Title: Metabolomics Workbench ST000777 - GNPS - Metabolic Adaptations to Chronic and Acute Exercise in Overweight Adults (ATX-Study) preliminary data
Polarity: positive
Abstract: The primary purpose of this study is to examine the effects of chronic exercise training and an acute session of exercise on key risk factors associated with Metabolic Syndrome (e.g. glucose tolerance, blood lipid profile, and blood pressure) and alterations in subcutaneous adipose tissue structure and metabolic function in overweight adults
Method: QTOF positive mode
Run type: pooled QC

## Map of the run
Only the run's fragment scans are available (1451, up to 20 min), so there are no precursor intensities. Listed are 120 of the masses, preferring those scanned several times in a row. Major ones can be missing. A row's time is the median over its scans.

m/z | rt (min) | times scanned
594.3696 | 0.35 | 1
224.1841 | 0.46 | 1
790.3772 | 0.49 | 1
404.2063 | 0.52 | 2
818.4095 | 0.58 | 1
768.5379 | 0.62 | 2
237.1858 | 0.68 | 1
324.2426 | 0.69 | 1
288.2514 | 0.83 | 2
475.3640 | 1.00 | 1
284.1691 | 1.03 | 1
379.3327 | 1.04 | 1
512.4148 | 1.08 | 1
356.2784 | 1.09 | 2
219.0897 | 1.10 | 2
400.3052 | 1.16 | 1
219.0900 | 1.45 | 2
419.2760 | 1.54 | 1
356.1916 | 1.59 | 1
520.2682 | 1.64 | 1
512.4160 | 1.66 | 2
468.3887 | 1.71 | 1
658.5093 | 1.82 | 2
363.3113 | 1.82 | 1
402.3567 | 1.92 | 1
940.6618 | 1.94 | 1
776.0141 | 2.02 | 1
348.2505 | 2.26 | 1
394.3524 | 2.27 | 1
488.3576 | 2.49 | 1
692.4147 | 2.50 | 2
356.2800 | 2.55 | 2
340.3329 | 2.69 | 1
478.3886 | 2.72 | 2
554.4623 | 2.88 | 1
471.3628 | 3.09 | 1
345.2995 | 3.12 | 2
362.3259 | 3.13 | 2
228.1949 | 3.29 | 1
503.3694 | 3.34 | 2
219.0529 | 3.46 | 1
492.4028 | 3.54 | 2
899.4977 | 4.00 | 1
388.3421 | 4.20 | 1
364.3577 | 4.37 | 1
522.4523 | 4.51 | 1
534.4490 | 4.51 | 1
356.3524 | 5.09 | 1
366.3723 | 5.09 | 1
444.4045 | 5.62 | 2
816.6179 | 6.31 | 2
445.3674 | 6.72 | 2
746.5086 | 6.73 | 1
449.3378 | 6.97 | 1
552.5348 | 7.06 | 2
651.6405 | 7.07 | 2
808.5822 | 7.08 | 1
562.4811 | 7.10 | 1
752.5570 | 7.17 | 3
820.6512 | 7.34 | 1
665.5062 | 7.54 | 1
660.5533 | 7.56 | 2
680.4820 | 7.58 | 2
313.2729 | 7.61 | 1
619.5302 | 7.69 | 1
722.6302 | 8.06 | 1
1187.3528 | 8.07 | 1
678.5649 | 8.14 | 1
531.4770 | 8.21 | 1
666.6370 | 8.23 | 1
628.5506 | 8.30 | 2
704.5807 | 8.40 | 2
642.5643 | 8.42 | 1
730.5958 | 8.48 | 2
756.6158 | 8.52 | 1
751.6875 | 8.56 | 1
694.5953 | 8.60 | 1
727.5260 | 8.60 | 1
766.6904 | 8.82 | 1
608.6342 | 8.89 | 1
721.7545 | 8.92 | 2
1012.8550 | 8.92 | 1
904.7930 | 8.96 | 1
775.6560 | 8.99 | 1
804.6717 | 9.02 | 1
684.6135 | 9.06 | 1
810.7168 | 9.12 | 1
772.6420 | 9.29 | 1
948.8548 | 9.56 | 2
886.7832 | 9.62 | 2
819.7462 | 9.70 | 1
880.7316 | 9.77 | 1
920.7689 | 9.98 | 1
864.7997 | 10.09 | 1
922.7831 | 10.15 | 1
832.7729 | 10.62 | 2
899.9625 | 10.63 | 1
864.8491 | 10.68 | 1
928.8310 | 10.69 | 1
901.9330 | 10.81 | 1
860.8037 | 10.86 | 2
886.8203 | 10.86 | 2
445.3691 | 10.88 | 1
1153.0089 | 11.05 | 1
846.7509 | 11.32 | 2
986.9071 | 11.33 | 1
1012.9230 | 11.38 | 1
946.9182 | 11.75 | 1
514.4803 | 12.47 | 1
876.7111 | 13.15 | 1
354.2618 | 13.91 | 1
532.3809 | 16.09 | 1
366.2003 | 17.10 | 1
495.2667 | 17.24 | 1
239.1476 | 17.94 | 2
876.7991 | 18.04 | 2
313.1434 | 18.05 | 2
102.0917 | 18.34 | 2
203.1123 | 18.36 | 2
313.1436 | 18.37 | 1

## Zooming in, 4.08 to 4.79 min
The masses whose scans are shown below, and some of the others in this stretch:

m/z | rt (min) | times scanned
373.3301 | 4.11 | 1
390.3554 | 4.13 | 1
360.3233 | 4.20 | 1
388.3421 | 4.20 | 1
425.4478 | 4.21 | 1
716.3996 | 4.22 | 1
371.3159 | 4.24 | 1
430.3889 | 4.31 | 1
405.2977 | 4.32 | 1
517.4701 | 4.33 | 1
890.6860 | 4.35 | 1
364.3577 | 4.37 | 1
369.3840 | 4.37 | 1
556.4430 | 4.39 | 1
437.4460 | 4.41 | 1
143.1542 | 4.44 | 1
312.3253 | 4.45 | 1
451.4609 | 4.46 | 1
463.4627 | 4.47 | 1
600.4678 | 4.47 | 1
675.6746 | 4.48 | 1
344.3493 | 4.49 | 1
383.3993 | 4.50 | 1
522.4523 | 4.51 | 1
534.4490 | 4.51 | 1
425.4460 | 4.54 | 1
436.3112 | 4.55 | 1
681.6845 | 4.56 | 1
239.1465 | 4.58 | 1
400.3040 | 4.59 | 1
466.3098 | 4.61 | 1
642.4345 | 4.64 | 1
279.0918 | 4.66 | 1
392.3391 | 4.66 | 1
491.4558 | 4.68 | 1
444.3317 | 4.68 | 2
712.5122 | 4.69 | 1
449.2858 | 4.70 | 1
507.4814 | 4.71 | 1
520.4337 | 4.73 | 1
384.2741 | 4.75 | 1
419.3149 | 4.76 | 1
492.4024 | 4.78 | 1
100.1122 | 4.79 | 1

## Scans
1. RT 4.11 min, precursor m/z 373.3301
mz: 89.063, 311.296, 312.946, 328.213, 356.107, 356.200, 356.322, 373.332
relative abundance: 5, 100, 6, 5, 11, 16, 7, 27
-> Best ion formula, uncertain: C22H45O4+. Estimated probability 0.74.
Peak formulas, by exact mass: m/z 373.332 C22H45O4+ precursor; m/z 311.296 C20H39O2+
Chance of each structure for C22H44O4 [M+H]+: 2-(2-hydroxyethoxy)ethyl octadecanoate, CCCCCCCCCCCCCCCCCC(=O)OCCOCCO (30%); 2-(2-hydroxyethoxy)ethyl 16-methylheptadecanoate, CC(C)CCCCCCCCCCCCCCC(=O)OCCOCCO (14%); 2-(2-hydroxyethoxy)ethyl 2-octyldecanoate, CCCCCCCCC(CCCCCCCC)C(=O)OCCOCCO (5%); something else (51%)

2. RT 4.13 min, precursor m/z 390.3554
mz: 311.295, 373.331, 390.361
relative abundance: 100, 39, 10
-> Ion C22H48NO4+, likely [M+NH4]+ of C22H44O4; structure open. Estimated probability 0.99. Likely class: Fatty Acyls.
Peak formulas, by exact mass: m/z 390.361 C22H48NO4+ precursor; m/z 373.331 C22H45O4+; m/z 311.295 C20H39O2+
Chance of each structure for C22H44O4 [M+NH4]+: 2-(2-hydroxyethoxy)ethyl octadecanoate, CCCCCCCCCCCCCCCCCC(=O)OCCOCCO (49%); 2-(2-hydroxyethoxy)ethyl 16-methylheptadecanoate, CC(C)CCCCCCCCCCCCCCC(=O)OCCOCCO (4%); something else (47%)

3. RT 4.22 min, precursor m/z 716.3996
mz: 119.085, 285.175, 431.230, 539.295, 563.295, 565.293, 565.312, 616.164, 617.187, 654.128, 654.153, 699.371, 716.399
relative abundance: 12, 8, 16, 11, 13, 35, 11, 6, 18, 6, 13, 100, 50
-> Small ions: 119.085 C9H11+.

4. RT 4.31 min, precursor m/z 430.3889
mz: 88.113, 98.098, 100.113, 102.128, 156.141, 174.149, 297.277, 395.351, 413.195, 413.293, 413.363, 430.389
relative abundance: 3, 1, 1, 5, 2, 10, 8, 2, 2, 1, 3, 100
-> Precursor ion composition C25H52NO4+; no structure assigned.
Peak formulas, by exact mass: m/z 430.389 C25H52NO4+ precursor; m/z 413.363 C25H49O4+; m/z 395.351 C25H47O3+; m/z 297.277 C19H37O2+; m/z 174.149 C9H20NO2+

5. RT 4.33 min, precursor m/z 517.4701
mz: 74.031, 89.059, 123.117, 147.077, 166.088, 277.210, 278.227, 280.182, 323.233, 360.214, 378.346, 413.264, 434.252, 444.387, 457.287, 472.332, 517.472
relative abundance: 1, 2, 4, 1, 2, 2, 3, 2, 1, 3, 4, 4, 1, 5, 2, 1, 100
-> Small ions: 123.117 C9H15+, 89.059 C4H9O2+. Commonly read as 89.059 (polyethylene glycol unit), though other structures fit.

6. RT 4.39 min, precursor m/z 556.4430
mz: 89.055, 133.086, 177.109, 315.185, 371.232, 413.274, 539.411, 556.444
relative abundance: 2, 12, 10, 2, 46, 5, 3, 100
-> Small ions: 133.086 C6H13O3+. Commonly read as 133.086 (polyethylene glycol unit), though other structures fit. Formula candidates: C32H59N3NaO3+, score 0.23.

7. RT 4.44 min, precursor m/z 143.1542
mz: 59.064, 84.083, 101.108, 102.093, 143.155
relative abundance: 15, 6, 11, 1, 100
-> Best ion formula, uncertain: C8H19N2+. This spectrum alone may not be enough to confirm it.

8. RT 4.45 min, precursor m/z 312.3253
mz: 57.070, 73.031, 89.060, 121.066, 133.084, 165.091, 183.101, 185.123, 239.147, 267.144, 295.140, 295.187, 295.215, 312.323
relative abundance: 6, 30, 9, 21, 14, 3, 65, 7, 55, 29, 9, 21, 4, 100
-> Small ions: 89.060 C4H9O2+, 57.070 C4H9+.

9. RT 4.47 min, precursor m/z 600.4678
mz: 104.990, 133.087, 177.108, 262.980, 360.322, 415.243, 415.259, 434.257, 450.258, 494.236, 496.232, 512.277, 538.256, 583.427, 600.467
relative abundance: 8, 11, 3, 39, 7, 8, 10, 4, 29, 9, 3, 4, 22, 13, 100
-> Best ion formula, uncertain: C30H66NO10+.

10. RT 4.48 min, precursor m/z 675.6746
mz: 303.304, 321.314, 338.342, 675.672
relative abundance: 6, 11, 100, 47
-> Ion formula C44H87N2O2+; adduct and structure open. Estimated probability 0.98.
Peak formulas, by exact mass: m/z 675.672 C44H87N2O2+ precursor; m/z 338.342 C22H44NO+; m/z 321.314 C22H41O+; m/z 303.304 C22H39+

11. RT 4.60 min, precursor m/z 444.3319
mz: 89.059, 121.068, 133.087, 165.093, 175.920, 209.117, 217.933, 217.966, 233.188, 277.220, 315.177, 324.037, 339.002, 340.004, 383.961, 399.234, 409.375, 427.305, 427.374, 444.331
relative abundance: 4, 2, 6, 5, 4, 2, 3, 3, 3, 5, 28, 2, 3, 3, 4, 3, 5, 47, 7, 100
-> [M+NH4]+ of C24H42O6; best candidate, uncertain: CC(C)(C)CC(C)(C)c1ccc(OCCOCCOCCOCCOCCO)cc1. This scan alone may not settle the call. Estimated probability 0.64.
Peak formulas, by exact mass: m/z 444.331 C24H46NO6+ precursor; m/z 427.305 C24H43O6+; m/z 209.117 C12H17O3+
Chance of each structure for C24H42O6 [M+NH4]+: CC(C)(C)CC(C)(C)c1ccc(OCCOCCOCCOCCOCCO)cc1 (64%); CCCCCC(C)(C)c1ccc(OCCOCCOCCOCCOCCO)cc1 (4%); something else (32%)

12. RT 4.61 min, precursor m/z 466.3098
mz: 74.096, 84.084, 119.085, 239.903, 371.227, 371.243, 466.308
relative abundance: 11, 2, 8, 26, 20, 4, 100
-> Small ions: 119.085 C9H11+, 74.096 C4H12N+.

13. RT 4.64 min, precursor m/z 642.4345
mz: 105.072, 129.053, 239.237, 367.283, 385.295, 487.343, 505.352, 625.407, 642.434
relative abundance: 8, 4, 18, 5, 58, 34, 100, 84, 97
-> Mass differences fit NH3 to 625.407.

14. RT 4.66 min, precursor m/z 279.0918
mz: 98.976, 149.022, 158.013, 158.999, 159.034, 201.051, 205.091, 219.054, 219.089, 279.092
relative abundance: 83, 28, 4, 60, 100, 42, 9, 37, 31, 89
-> Reads as metal adduct ion. Estimated probability 0.62.

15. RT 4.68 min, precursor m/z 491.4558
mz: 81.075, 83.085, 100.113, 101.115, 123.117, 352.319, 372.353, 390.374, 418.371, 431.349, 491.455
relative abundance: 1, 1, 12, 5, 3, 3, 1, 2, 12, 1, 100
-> Small ions: 123.117 C9H15+, 100.113 C6H14N+, 83.085 C6H11+.

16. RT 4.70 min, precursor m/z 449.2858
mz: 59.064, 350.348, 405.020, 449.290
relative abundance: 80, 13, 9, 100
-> Best ion formula, uncertain: C24H42NaO6+. This ion alone may not settle the call.

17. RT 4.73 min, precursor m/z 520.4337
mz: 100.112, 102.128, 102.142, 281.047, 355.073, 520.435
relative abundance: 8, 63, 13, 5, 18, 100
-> Small ions: 102.128 C6H16N+, 100.112 C6H14N+. Formula candidates: C32H58NO4+, score 0.15.

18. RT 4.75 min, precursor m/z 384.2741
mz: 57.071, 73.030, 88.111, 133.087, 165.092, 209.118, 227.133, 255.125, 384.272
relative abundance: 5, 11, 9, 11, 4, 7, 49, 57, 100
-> Small ions: 165.092 C10H13O2+, 133.087 C6H13O3+. Commonly read as 133.087 (polyethylene glycol unit), though other structures fit.

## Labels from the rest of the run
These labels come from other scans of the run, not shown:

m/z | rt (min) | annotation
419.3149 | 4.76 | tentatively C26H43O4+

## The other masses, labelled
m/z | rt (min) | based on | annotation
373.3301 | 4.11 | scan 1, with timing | probably [M+H]+ of the molecule that gives 390.3554 (C22H44O4)
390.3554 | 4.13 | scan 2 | probably C22H44O4 [M+NH4]+
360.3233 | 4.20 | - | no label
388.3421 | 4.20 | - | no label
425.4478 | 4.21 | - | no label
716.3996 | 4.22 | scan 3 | no label
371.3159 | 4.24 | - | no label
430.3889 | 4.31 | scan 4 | C25H52NO4+
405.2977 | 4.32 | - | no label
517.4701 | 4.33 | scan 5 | no label
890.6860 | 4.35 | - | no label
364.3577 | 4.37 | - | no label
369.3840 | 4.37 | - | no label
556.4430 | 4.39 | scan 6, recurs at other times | no label (perhaps background, or a peak's tail)
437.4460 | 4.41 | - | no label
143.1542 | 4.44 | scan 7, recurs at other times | tentatively C8H19N2+ (perhaps background, or a peak's tail)
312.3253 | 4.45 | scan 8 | no label
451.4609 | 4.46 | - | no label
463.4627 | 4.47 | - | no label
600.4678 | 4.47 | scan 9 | tentatively C30H66NO10+
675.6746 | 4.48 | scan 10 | C44H87N2O2+
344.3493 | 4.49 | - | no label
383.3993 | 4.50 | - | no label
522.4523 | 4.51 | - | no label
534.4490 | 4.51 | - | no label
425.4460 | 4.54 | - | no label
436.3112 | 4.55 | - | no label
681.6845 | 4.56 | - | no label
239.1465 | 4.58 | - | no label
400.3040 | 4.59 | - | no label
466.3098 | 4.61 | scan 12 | no label
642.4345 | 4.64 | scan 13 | no label
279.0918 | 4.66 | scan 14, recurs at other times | probably a metal adduct ion (perhaps background, or a peak's tail)
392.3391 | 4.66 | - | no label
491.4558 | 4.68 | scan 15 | no label
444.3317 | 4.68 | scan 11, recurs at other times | tentatively CC(C)(C)CC(C)(C)c1ccc(OCCOCCOCCOCCOCCO)cc1, C24H42O6 [M+NH4]+, usually a lab contaminant (perhaps background, or a peak's tail)
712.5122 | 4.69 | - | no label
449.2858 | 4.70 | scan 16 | tentatively C24H42NaO6+
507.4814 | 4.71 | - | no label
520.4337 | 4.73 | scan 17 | no label
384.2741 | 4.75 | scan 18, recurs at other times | no label (perhaps background, or a peak's tail)
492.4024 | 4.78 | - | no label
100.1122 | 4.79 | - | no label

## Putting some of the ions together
- At 4.13 min, 2 masses probably come from one molecule, C22H44O4: 390.3554 [M+NH4]+ and 373.3301 [M+H]+.